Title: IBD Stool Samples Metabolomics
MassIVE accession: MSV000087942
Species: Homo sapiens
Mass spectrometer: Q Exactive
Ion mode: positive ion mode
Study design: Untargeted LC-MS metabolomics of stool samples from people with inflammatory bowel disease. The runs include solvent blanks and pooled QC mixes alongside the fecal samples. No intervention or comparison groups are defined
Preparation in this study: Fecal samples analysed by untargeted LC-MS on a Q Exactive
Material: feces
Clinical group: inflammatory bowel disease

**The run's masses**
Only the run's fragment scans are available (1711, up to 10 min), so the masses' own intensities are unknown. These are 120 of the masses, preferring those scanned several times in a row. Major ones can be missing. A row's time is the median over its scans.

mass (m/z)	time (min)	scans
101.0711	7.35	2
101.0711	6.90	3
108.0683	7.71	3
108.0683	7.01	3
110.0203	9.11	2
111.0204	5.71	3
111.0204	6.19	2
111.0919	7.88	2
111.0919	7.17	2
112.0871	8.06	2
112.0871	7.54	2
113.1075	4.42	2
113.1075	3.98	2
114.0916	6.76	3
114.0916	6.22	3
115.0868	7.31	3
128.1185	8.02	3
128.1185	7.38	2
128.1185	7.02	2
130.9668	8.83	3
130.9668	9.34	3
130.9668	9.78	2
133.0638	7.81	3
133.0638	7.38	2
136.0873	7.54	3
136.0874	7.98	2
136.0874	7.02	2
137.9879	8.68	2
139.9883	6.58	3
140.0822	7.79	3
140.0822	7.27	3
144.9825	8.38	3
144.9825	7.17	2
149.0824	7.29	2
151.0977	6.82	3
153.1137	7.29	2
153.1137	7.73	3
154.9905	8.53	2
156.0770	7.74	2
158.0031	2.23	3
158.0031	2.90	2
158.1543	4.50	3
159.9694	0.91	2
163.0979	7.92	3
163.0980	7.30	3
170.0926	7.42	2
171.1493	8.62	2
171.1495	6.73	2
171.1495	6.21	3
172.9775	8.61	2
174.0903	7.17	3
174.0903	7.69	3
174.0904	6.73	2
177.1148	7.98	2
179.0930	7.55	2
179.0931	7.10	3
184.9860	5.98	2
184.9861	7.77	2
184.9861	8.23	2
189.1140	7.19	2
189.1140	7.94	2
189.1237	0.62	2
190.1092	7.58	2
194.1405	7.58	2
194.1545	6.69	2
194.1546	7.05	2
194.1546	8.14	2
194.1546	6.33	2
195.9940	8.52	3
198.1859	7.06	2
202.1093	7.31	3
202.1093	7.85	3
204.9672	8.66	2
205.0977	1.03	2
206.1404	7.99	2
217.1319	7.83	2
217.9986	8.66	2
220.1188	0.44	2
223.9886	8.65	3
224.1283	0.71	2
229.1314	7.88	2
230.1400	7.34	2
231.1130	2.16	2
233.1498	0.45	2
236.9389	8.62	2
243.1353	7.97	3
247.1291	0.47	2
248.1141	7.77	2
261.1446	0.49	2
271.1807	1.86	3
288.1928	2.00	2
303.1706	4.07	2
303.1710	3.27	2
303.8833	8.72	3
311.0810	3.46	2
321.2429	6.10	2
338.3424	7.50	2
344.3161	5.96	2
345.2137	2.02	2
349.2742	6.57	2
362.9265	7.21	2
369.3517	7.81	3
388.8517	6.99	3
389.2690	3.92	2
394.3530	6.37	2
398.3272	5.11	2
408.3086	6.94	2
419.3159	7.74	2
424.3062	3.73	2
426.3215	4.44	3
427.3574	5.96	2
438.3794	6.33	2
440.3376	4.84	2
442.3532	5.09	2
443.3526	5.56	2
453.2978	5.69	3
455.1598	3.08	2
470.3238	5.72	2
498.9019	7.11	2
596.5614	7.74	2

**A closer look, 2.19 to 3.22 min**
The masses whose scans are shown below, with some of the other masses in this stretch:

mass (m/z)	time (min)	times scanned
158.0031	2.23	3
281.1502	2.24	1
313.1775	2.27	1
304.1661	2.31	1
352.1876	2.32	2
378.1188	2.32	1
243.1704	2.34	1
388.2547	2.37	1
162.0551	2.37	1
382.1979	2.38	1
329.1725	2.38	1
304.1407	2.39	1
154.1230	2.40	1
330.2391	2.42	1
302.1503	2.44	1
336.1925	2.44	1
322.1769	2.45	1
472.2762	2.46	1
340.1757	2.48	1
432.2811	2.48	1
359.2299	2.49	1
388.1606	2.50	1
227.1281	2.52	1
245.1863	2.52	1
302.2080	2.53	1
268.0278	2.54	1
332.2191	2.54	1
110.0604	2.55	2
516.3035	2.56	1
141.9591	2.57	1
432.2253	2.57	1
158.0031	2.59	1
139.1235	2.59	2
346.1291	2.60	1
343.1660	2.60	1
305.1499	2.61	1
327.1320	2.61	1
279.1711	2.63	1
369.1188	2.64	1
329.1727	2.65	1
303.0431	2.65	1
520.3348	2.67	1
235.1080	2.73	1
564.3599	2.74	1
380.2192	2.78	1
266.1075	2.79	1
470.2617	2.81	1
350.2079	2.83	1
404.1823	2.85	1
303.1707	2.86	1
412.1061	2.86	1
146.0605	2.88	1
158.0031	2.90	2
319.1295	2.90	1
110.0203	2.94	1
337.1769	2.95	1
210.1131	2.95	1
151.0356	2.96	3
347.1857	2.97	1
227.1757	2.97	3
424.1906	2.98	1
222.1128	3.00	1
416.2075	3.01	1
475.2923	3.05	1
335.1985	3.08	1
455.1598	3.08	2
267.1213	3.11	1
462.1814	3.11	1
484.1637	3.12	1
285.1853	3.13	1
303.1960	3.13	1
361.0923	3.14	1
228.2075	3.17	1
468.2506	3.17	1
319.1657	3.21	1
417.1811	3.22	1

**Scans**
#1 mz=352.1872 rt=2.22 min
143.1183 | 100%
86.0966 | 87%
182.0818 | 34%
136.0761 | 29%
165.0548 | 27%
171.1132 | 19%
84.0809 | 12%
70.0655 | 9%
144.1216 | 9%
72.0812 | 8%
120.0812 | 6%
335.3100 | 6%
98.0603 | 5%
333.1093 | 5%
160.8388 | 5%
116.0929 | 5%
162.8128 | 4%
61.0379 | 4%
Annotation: C17H26N3O5+; most likely C17H25N3O5 as [M+H]+. No structure assigned.
Assigned peaks: m/z 182.0818 C9H12NO3+; m/z 171.1132 C8H15N2O2+; m/z 165.0548 C9H9O3+; m/z 143.1183 C7H15N2O+; m/z 136.0761 C8H10NO+; m/z 120.0812 C8H10N+; m/z 98.0603 C5H8NO+; m/z 86.0966 C5H12N+; m/z 84.0809 C5H10N+; m/z 72.0812 C4H10N+; m/z 70.0655 C4H8N+
Ranked candidates for C17H25N3O5 [M+H]+: 0.20 Gly-Leu-Tyr, CC(C)CC(NC(=O)CN)C(=O)NC(Cc1ccc(O)cc1)C(=O)O; 0.12 Gly-Ile-Tyr, CCC(C)C(NC(=O)CN)C(=O)NC(Cc1ccc(O)cc1)C(=O)O; 0.68 none of these

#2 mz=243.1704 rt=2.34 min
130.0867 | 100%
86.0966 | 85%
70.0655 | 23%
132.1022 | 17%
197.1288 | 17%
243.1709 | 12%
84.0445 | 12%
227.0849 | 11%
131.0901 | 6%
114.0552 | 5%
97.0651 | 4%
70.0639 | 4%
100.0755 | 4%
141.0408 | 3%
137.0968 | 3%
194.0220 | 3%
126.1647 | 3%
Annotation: C12H23N2O3+; most likely C12H22N2O3 as [M+H]+. No structure assigned. Class: Carboxylic acids and derivatives.
Assigned peaks: m/z 243.1709 precursor; m/z 197.1288 C10H17N2O2+ loss of C2H6O; m/z 132.1022 C6H14NO2+; m/z 130.0867 C6H12NO2+; m/z 114.0552 C5H8NO2+; m/z 97.0651 C6H9O+; m/z 86.0966 C5H12N+; m/z 84.0445 C4H6NO+; m/z 70.0655 C4H8N+

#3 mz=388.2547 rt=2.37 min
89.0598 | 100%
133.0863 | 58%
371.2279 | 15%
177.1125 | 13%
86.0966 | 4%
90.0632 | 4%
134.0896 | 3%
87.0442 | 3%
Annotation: [M+NH4]+ of C16H34O9, probably Octaethylene glycol, OCCOCCOCCOCCOCCOCCOCCOCCO. Class: Organooxygen compounds.
Assigned peaks: m/z 371.2279 C16H35O9+ loss of NH3; m/z 177.1125 C8H17O4+ (piece *CCOCCOCCOCCO); m/z 133.0863 C6H13O3+ (piece *CCOCCOCCO); m/z 89.0598 C4H9O2+ (piece *CCOCCO)
Ranked candidates for C16H34O9 [M+NH4]+: 0.89 Octaethylene glycol, OCCOCCOCCOCCOCCOCCOCCOCCO; 0.11 none of these

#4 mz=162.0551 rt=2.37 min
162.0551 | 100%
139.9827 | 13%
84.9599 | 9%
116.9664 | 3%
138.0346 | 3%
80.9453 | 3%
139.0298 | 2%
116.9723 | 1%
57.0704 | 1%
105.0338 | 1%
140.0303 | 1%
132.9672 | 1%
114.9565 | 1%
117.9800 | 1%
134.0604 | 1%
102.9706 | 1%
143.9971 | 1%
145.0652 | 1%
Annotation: Best ion formula, uncertain: C9H8NO2+.

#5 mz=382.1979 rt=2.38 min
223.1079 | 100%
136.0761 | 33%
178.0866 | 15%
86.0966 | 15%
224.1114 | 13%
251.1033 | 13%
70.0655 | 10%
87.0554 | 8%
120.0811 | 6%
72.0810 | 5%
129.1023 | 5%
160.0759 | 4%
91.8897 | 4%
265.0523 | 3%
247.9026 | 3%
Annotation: Tentatively Ser-Tyr-Ile, CCC(C)C(NC(=O)C(Cc1ccc(O)cc1)NC(=O)C(N)CO)C(=O)O or a related isomer (C18H27N3O6, [M+H]+). Class: Polypeptides.
Assigned peaks: m/z 251.1033 C12H15N2O4+; m/z 223.1079 C11H15N2O3+; m/z 178.0866 C10H12NO2+; m/z 160.0759 C10H10NO+; m/z 136.0761 C8H10NO+; m/z 129.1023 C6H13N2O+; m/z 120.0811 C8H10N+; m/z 87.0554 C3H7N2O+; m/z 86.0966 C5H12N+; m/z 72.0810 C4H10N+; m/z 70.0655 C4H8N+
Ranked candidates for C18H27N3O6 [M+H]+: 0.17 Ser-Tyr-Ile, CCC(C)C(NC(=O)C(Cc1ccc(O)cc1)NC(=O)C(N)CO)C(=O)O; 0.13 Ser-Tyr-Leu, CC(C)CC(NC(=O)C(Cc1ccc(O)cc1)NC(=O)C(N)CO)C(=O)O; 0.70 none of these

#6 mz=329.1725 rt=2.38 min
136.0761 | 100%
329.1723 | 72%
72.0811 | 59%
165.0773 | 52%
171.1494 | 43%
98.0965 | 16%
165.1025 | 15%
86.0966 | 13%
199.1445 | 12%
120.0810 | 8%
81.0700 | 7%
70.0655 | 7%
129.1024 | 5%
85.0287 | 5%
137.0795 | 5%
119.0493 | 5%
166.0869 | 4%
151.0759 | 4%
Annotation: By mass alone: 171.1494 C9H19N2O+, 165.1025 C9H13N2O+, 136.0761 C8H10NO+, 129.1024 C6H13N2O+, 120.0810 C8H10N+, 98.0965 C6H12N+, 86.0966 C5H12N+, 85.0287 C4H5O2+, 81.0700 C6H9+, 72.0811 C4H10N+, 70.0655 C4H8N+. Candidate ion formulas, none certain: C16H21N6O2+, score 0.44.

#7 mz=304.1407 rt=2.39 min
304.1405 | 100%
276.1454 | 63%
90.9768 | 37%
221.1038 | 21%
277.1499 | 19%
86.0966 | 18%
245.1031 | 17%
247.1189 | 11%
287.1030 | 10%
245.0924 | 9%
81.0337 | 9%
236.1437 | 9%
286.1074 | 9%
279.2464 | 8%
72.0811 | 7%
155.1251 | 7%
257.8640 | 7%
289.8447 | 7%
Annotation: Best ion formula, uncertain: C14H18N5O3+.
Assigned peaks: m/z 304.1405 precursor; m/z 286.1074 C14H14N4O3+•; m/z 276.1454 C13H18N5O2+ loss of CO; m/z 247.1189 C12H15N4O2+ loss of C2H3NO; m/z 245.1031 C12H13N4O2+ loss of C2H5NO; m/z 245.0924 C13H13N2O3+ loss of CH5N3; m/z 221.1038 C10H13N4O2+ loss of C4H5NO; m/z 86.0966 C5H12N+; m/z 81.0337 C5H5O+; m/z 72.0811 C4H10N+

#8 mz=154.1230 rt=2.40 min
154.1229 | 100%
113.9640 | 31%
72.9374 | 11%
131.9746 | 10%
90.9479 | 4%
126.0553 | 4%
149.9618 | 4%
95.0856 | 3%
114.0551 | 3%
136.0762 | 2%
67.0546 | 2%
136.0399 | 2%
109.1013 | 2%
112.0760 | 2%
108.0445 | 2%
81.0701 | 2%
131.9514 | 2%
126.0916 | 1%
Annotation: Best ion formula, uncertain: C9H16NO+. This scan alone may not settle the call.

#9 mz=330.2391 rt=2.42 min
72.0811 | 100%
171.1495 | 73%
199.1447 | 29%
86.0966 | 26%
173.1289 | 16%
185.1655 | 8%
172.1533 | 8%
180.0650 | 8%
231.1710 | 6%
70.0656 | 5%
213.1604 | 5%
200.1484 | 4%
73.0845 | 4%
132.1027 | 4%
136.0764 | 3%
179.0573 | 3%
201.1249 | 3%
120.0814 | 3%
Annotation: C16H32N3O4+; most likely C16H31N3O4 as [M+H]+. No structure assigned.
Assigned peaks: m/z 231.1710 C11H23N2O3+ loss of C5H9NO; m/z 213.1604 C11H21N2O2+; m/z 199.1447 C10H19N2O2+; m/z 185.1655 C10H21N2O+; m/z 180.0650 C9H10NO3+; m/z 173.1289 C8H17N2O2+; m/z 171.1495 C9H19N2O+; m/z 86.0966 C5H12N+; m/z 72.0811 C4H10N+; m/z 70.0656 C4H8N+
Ranked candidates for C16H31N3O4 [M+H]+: 0.29 Val-Val-Leu, CC(C)CC(NC(=O)C(NC(=O)C(N)C(C)C)C(C)C)C(=O)O; 0.18 Val-Val-Ile, CCC(C)C(NC(=O)C(NC(=O)C(N)C(C)C)C(C)C)C(=O)O; 0.53 none of these

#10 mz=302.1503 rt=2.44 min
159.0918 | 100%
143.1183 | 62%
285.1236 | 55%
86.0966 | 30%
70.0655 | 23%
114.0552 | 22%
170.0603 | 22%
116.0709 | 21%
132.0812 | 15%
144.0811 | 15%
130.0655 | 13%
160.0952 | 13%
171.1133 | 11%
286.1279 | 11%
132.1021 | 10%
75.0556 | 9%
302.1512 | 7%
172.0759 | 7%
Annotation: [M+H]+ of C16H19N3O3; probably trp-pro, NC(Cc1c[nH]c2ccccc12)C(=O)N1CCCC1C(=O)O or a near isomer. Class: Carboxylic acids and derivatives.
Assigned peaks: m/z 302.1512 precursor; m/z 285.1236 C16H17N2O3+ loss of NH3; m/z 172.0759 C11H10NO+; m/z 171.1133 C8H15N2O2+; m/z 170.0603 C11H8NO+; m/z 159.0918 C10H11N2+; m/z 144.0811 C10H10N+; m/z 143.1183 C7H15N2O+; m/z 132.1021 C6H14NO2+; m/z 132.0812 C9H10N+; m/z 130.0655 C9H8N+; m/z 116.0709 C5H10NO2+; m/z 114.0552 C5H8NO2+; m/z 86.0966 C5H12N+; m/z 75.0556 C2H7N2O+; m/z 70.0655 C4H8N+

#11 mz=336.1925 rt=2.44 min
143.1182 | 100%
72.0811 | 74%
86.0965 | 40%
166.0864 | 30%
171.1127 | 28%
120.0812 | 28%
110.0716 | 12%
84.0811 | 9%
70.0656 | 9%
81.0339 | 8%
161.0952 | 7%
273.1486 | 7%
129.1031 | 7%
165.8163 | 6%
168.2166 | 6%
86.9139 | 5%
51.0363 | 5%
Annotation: Tentatively Ala-Val-Phe, CC(N)C(=O)NC(C(=O)NC(Cc1ccccc1)C(=O)O)C(C)C or a related isomer (C17H25N3O4, [M+H]+). Class: Polypeptides.
Assigned peaks: m/z 171.1127 C8H15N2O2+; m/z 166.0864 C9H12NO2+; m/z 143.1182 C7H15N2O+; m/z 129.1031 C6H13N2O+; m/z 120.0812 C8H10N+; m/z 110.0716 C5H8N3+; m/z 86.0965 C5H12N+; m/z 84.0811 C5H10N+; m/z 81.0339 C5H5O+; m/z 72.0811 C4H10N+; m/z 70.0656 C4H8N+
Ranked candidates for C17H25N3O4 [M+H]+: 0.25 Ala-Val-Phe, CC(N)C(=O)NC(C(=O)NC(Cc1ccccc1)C(=O)O)C(C)C; 0.07 Val-Ala-Phe, CC(NC(=O)C(N)C(C)C)C(=O)NC(Cc1ccccc1)C(=O)O; 0.68 none of these

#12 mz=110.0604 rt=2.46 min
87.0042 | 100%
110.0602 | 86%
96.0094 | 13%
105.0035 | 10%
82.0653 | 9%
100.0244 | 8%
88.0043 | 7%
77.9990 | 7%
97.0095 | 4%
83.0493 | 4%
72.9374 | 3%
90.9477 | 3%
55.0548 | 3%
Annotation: Composition C6H8NO+; not identified further. This scan alone may not settle the call. Much of the strong signal is not assigned to this ion.

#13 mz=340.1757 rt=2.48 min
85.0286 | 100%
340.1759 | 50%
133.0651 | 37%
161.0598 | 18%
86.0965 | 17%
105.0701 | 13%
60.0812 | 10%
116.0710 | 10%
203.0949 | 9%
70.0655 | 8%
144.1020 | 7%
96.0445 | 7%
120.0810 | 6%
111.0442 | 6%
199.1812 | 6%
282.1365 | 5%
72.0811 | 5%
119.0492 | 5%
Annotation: Best ion formula, uncertain: C17H26NO6+.
Assigned peaks: m/z 340.1759 precursor; m/z 161.0598 C10H9O2+; m/z 144.1020 C7H14NO2+; m/z 133.0651 C9H9O+; m/z 120.0810 C8H10N+; m/z 119.0492 C8H7O+; m/z 116.0710 C5H10NO2+; m/z 111.0442 C6H7O2+; m/z 105.0701 C8H9+; m/z 96.0445 C5H6NO+; m/z 86.0965 C5H12N+; m/z 85.0286 C4H5O2+; m/z 72.0811 C4H10N+; m/z 70.0655 C4H8N+; m/z 60.0812 C3H10N+

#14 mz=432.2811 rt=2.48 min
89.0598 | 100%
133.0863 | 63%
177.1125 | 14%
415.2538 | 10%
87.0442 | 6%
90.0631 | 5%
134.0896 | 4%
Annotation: [M+NH4]+ of C18H38O10, probably Nonaethylene glycol, OCCOCCOCCOCCOCCOCCOCCOCCOCCO. Class: Organooxygen compounds.
Assigned peaks: m/z 415.2538 C18H39O10+ loss of NH3; m/z 177.1125 C8H17O4+ (piece *CCOCCOCCOCCO); m/z 133.0863 C6H13O3+ (piece *CCOCCOCCO); m/z 89.0598 C4H9O2+ (piece *CCOCCO); m/z 87.0442 C4H7O2+
Ranked candidates for C18H38O10 [M+NH4]+: 0.88 Nonaethylene glycol, OCCOCCOCCOCCOCCOCCOCCOCCOCCO; 0.12 none of these

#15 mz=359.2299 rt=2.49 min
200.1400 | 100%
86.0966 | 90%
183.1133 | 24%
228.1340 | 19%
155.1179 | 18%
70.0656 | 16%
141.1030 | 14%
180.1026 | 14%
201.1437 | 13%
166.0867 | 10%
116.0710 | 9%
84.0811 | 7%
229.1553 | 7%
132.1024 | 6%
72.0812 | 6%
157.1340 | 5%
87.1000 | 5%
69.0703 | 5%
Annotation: Tentatively Asn-Leu-Ile, CCC(C)C(NC(=O)C(CC(C)C)NC(=O)C(N)CC(N)=O)C(=O)O or a related isomer (C16H30N4O5, [M+H]+). Class: Polypeptides.
Assigned peaks: m/z 229.1553 C11H21N2O3+; m/z 228.1340 C10H18N3O3+; m/z 200.1400 C9H18N3O2+; m/z 183.1133 C9H15N2O2+; m/z 180.1026 C10H14NO2+; m/z 166.0867 C9H12NO2+; m/z 157.1340 C8H17N2O+; m/z 155.1179 C8H15N2O+; m/z 141.1030 C7H13N2O+; m/z 132.1024 C6H14NO2+; m/z 116.0710 C5H10NO2+; m/z 86.0966 C5H12N+; m/z 84.0811 C5H10N+; m/z 72.0812 C4H10N+; m/z 70.0656 C4H8N+; m/z 69.0703 C5H9+

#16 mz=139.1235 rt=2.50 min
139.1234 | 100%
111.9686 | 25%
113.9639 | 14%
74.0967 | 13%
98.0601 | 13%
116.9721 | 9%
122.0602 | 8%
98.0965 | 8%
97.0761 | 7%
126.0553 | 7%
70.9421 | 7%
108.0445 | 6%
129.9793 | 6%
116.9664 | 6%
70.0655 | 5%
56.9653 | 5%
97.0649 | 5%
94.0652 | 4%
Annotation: Best ion formula, uncertain: C8H15N2+. The call may need more than this one scan.

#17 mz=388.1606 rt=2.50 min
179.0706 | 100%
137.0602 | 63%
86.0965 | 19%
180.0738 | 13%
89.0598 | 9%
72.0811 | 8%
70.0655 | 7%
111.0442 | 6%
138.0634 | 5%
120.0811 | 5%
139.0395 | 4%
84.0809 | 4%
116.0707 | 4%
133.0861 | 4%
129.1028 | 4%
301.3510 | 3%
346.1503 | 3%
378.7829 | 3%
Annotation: C17H26NO9+; most likely C17H22O9 as [M+NH4]+. No structure assigned. Class: Organooxygen compounds.
Assigned peaks: m/z 179.0706 C10H11O3+; m/z 139.0395 C7H7O3+; m/z 137.0602 C8H9O2+; m/z 111.0442 C6H7O2+; m/z 89.0598 C4H9O2+

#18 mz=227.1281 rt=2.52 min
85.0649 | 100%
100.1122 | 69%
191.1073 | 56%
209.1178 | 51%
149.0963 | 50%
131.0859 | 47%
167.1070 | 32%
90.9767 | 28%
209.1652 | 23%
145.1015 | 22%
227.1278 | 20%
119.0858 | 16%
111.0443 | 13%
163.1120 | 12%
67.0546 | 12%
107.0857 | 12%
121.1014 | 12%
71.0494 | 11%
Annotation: [M+H]+ of C12H18O4, probably 12-hydroxyjasmonic acid, O=C(O)CC1CCC(=O)C1CC=CCCO. Class: Fatty Acyls.
Assigned peaks: m/z 227.1278 precursor; m/z 209.1178 C12H17O3+ loss of H2O; m/z 191.1073 C12H15O2+ loss of 2 H2O; m/z 167.1070 C10H15O2+ (piece *C1CCC(=O)C1CC=CCCO); m/z 163.1120 C11H15O+ loss of CH2O2 + H2O; m/z 149.0963 C10H13O+ loss of C2H6O3; m/z 145.1015 C11H13+; m/z 131.0859 C10H11+; m/z 121.1014 C9H13+; m/z 119.0858 C9H11+; m/z 111.0443 C6H7O2+; m/z 107.0857 C8H11+; m/z 85.0649 C5H9O+ (piece *CC=CCCO); m/z 71.0494 C4H7O+ (piece *C=CCCO); m/z 67.0546 C5H7+
Ranked candidates for C12H18O4 [M+H]+: 0.85 12-hydroxyjasmonic acid, O=C(O)CC1CCC(=O)C1CC=CCCO; 0.03 5-[2-(5-acetyloxolan-2-yl)ethyl]oxolan-2-one, CC(=O)C1CCC(CCC2CCC(=O)O2)O1; 0.12 none of these

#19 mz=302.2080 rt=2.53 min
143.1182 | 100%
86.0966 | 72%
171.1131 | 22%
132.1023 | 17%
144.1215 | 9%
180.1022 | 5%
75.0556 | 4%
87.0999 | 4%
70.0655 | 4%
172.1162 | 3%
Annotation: C14H28N3O4+; most likely C14H27N3O4 as [M+H]+. No structure assigned.
Assigned peaks: m/z 171.1131 C8H15N2O2+; m/z 143.1182 C7H15N2O+; m/z 132.1023 C6H14NO2+; m/z 86.0966 C5H12N+; m/z 75.0556 C2H7N2O+
Ranked candidates for C14H27N3O4 [M+H]+: 0.17 Gly-Ile-Ile, CCC(C)C(NC(=O)C(NC(=O)CN)C(C)CC)C(=O)O; 0.05 Gly-Leu-Ile, CCC(C)C(NC(=O)C(CC(C)C)NC(=O)CN)C(=O)O; 0.04 Gly-Ile-Leu, CCC(C)C(NC(=O)CN)C(=O)NC(CC(C)C)C(=O)O; 0.74 none of these

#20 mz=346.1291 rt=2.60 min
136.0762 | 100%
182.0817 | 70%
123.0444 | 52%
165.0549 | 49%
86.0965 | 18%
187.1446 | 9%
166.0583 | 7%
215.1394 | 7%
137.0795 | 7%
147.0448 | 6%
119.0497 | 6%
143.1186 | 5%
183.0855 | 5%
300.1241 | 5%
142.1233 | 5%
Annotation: Composition C18H20NO6+; not identified further. Class: Carboxylic acids and derivatives.
Assigned peaks: m/z 300.1241 C17H18NO4+ loss of CH2O2; m/z 182.0817 C9H12NO3+; m/z 165.0549 C9H9O3+; m/z 147.0448 C9H7O2+; m/z 136.0762 C8H10NO+; m/z 123.0444 C7H7O2+; m/z 119.0497 C8H7O+; m/z 86.0965 C5H12N+

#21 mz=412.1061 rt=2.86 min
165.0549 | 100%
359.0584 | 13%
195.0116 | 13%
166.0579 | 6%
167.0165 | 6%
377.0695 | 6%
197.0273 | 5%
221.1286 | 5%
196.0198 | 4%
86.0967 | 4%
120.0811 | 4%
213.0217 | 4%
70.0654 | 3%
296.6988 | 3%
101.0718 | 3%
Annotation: C18H22NO8S+; most likely C18H18O8S as [M+NH4]+. No structure assigned.
Assigned peaks: m/z 377.0695 C18H17O7S+ loss of H2O + NH3; m/z 359.0584 C18H15O6S+ loss of 2 H2O + NH3; m/z 197.0273 C9H9O3S+; m/z 195.0116 C9H7O3S+; m/z 167.0165 C8H7O2S+; m/z 165.0549 C9H9O3+

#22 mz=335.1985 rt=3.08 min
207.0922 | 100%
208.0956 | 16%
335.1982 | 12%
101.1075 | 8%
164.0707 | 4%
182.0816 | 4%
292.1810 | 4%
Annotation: C19H23N6+; most likely C19H22N6 as [M+H]+. No structure assigned. Class: Benzene and substituted derivatives.
Assigned peaks: m/z 335.1982 precursor; m/z 207.0922 C14H11N2+; m/z 101.1075 C5H13N2+
Ranked candidates for C19H22N6 [M+H]+: 0.29 CCCCC(N)=NCc1ccc(-c2ccccc2-c2nn[nH]n2)cc1; 0.17 CN1CCN(Cc2ccc(-c3ccccc3-c3nn[nH]n3)cc2)CC1; 0.54 none of these

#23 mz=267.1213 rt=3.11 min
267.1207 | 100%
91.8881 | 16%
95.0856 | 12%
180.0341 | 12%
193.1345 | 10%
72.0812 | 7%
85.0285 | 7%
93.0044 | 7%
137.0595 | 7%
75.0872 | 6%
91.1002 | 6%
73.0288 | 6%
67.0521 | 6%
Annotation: Best ion formula, uncertain: C12H20NaO5+. This ion alone may not settle the call.

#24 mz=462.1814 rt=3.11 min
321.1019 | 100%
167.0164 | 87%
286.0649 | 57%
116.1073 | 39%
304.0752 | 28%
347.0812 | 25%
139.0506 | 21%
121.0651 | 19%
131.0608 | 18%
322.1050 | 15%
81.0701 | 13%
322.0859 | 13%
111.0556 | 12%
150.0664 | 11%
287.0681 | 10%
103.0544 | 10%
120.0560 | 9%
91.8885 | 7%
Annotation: C21H28N5O5S+; most likely C21H27N5O5S as [M+H]+. No structure assigned. Class: Benzene and substituted derivatives.
Assigned peaks: m/z 347.0812 C15H15N4O4S+; m/z 322.0859 C14H16N3O4S+; m/z 321.1019 C14H17N4O3S+; m/z 304.0752 C14H14N3O3S+; m/z 286.0649 C14H12N3O2S+; m/z 167.0164 C8H7O2S+; m/z 150.0664 C7H8N3O+; m/z 139.0506 C6H7N2O2+; m/z 131.0608 C8H7N2+; m/z 121.0651 C8H9O+; m/z 120.0560 C6H6N3+; m/z 116.1073 C6H14NO+; m/z 111.0556 C5H7N2O+; m/z 103.0544 C8H7+; m/z 81.0701 C6H9+
Ranked candidates for C21H27N5O5S [M+H]+: 0.48 4-trans-Hydroxyglipizide, Cc1cnc(C(=O)NCCc2ccc(S(=O)(=O)NC(=O)NC3CCC(O)CC3)cc2)cn1; 0.16 3-cis-Hydroxyglipizide, Cc1cnc(C(=O)NCCc2ccc(S(=O)(=O)NC(=O)NC3CCCC(O)C3)cc2)cn1; 0.36 none of these

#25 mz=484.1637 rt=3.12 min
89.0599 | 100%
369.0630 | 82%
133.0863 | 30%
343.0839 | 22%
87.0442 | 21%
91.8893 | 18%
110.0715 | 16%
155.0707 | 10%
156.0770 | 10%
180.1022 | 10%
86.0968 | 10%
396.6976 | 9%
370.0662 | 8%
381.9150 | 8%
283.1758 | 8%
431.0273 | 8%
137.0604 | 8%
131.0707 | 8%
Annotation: Elutes with scan 24, and together they fit one molecule, C21H27N5O5S, as [M+H]+ there and [M+Na]+ here. That would make the ion C21H27N5NaO5S+.
Assigned peaks: m/z 369.0630 C15H14N4NaO4S+; m/z 343.0839 C14H16N4NaO3S+; m/z 180.1022 C10H14NO2+; m/z 156.0770 C6H10N3O2+; m/z 155.0707 C8H11O3+; m/z 137.0604 C8H9O2+; m/z 131.0707 C6H11O3+; m/z 110.0715 C5H8N3+; m/z 87.0442 C4H7O2+; m/z 86.0968 C5H12N+

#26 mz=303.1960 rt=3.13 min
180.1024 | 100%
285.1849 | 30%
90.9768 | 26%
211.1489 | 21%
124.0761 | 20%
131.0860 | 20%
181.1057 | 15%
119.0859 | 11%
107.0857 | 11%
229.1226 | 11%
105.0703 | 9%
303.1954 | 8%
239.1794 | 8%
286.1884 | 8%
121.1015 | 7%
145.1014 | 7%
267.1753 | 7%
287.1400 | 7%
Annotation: Composition C19H27O3+; not identified further. This scan alone may not settle the call. Much of the strong signal is not assigned to this ion.

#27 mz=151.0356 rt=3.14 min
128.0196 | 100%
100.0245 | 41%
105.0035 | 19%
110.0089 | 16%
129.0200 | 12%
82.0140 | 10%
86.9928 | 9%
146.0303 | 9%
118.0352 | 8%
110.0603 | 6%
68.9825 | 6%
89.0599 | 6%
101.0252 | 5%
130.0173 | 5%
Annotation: Reads as magnesium adduct ion (MgC5H7N2O2+).

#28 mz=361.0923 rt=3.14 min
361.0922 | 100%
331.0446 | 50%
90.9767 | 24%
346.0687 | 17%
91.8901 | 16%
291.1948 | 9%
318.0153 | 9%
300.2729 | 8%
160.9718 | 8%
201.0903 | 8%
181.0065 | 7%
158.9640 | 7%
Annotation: C18H17O8+; most likely C18H16O8 as [M+H]+. No structure assigned.

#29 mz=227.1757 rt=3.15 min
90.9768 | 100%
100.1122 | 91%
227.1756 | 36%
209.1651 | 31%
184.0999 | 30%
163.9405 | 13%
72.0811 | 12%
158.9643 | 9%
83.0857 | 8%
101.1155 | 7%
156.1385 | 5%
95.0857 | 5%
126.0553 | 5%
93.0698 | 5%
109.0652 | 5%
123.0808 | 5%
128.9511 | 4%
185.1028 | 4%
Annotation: Best ion formula, uncertain: C12H23N2O2+. This scan alone may not settle the call.

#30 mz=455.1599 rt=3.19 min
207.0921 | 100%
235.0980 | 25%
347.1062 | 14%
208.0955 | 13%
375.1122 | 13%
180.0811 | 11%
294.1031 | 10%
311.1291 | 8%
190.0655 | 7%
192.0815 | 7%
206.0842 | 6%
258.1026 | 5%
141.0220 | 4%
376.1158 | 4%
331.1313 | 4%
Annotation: C22H24ClN6O3+; most likely C22H23ClN6O3 as [M+H]+. No structure assigned. Class: Azoles.
Assigned peaks: m/z 375.1122 C20H16ClN6+; m/z 347.1062 C20H16ClN4+; m/z 311.1291 C20H15N4+; m/z 294.1031 C20H12N3+; m/z 258.1026 C17H12N3+; m/z 235.0980 C14H11N4+; m/z 207.0921 C14H11N2+; m/z 192.0815 C14H10N+; m/z 190.0655 C14H8N+; m/z 180.0811 C13H10N+
Ranked candidates for C22H23ClN6O3 [M+H]+: 0.17 CC(O)CC(O)c1nc(Cl)c(CO)n1Cc1ccc(-c2ccccc2-c2nn[nH]n2)cc1 (in silico); 0.83 none of these

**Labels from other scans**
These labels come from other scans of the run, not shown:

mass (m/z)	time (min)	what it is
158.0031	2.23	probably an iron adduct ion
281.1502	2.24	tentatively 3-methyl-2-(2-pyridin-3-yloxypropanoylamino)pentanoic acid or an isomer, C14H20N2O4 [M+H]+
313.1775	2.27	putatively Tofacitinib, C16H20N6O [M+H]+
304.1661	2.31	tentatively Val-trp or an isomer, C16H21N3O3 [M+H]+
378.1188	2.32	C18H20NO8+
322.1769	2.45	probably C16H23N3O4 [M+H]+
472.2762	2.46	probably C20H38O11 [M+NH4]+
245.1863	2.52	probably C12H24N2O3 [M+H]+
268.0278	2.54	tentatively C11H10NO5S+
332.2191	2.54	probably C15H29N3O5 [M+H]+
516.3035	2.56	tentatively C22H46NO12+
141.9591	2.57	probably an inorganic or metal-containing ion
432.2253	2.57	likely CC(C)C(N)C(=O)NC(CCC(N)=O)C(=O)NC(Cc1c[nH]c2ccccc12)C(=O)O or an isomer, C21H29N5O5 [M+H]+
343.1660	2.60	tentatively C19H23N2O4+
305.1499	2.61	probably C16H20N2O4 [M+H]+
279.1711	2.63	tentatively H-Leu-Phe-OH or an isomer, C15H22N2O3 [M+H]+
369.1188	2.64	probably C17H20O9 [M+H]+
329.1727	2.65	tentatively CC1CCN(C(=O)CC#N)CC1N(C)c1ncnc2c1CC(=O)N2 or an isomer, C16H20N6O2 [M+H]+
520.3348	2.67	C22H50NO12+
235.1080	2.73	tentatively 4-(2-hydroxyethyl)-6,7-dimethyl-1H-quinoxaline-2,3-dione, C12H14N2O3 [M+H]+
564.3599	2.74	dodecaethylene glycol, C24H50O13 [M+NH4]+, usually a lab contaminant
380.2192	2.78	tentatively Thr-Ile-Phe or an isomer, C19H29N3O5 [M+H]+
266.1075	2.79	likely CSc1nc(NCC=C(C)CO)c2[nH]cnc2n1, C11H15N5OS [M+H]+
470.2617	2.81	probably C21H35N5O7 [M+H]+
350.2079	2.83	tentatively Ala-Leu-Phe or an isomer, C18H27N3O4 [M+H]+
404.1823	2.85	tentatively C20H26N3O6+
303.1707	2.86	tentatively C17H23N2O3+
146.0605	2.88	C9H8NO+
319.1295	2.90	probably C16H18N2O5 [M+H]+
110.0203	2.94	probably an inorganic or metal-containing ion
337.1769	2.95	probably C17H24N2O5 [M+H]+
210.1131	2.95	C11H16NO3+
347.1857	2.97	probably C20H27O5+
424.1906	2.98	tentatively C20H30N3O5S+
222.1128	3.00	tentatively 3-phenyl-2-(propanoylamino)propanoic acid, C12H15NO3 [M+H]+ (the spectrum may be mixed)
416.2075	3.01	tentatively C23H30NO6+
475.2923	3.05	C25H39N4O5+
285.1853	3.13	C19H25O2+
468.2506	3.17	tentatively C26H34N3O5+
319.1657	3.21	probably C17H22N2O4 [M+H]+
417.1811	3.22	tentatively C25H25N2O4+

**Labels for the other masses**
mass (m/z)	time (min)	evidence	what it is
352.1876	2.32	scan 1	probably C17H25N3O5 [M+H]+
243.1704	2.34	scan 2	probably C12H22N2O3 [M+H]+
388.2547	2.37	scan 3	likely Octaethylene glycol, C16H34O9 [M+NH4]+, usually a lab contaminant
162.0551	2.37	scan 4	tentatively C9H8NO2+
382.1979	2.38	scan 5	tentatively Ser-Tyr-Ile or an isomer, C18H27N3O6 [M+H]+
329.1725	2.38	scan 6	unassigned
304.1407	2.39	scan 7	tentatively C14H18N5O3+
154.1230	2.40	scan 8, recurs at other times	tentatively C9H16NO+ (perhaps background, or a peak's tail)
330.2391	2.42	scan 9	probably C16H31N3O4 [M+H]+
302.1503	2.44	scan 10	likely trp-pro or an isomer, C16H19N3O3 [M+H]+
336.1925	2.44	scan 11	tentatively Ala-Val-Phe or an isomer, C17H25N3O4 [M+H]+
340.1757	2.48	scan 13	tentatively C17H26NO6+
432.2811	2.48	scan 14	likely Nonaethylene glycol, C18H38O10 [M+NH4]+, usually a lab contaminant
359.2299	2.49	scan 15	tentatively Asn-Leu-Ile or an isomer, C16H30N4O5 [M+H]+
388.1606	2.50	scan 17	probably C17H22O9 [M+NH4]+
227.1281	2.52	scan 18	likely 12-hydroxyjasmonic acid, C12H18O4 [M+H]+
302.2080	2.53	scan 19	probably C14H27N3O4 [M+H]+
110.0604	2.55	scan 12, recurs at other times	probably C6H8NO+ (the spectrum may be mixed) (perhaps background, or a peak's tail)
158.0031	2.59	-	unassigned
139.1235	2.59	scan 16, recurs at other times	tentatively C8H15N2+ (perhaps background, or a peak's tail)
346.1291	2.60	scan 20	C18H20NO6+
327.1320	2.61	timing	probably [M+Na]+ of the molecule that gives 305.1499 (C16H20N2O4)
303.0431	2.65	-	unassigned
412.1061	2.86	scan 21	probably C18H18O8S [M+NH4]+
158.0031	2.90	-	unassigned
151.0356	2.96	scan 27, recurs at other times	probably a magnesium adduct ion (perhaps background, or a peak's tail)
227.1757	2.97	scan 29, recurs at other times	tentatively C12H23N2O2+ (perhaps background, or a peak's tail)
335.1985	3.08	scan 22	probably C19H22N6 [M+H]+
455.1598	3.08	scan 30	probably C22H23ClN6O3 [M+H]+
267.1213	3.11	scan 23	tentatively C12H20NaO5+
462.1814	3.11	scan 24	probably C21H27N5O5S [M+H]+
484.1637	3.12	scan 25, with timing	probably [M+Na]+ of the molecule that gives 462.1814 (C21H27N5O5S)
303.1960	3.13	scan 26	probably C19H27O3+ (the spectrum may be mixed)
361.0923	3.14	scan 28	probably C18H16O8 [M+H]+
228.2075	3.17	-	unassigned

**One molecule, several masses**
- At 2.61 min, 2 masses probably come from one molecule, C16H20N2O4: 305.1499 [M+H]+ and 327.1320 [M+Na]+.
- At 3.11 min, 2 masses probably come from one molecule, C21H27N5O5S: 462.1814 [M+H]+ and 484.1637 [M+Na]+.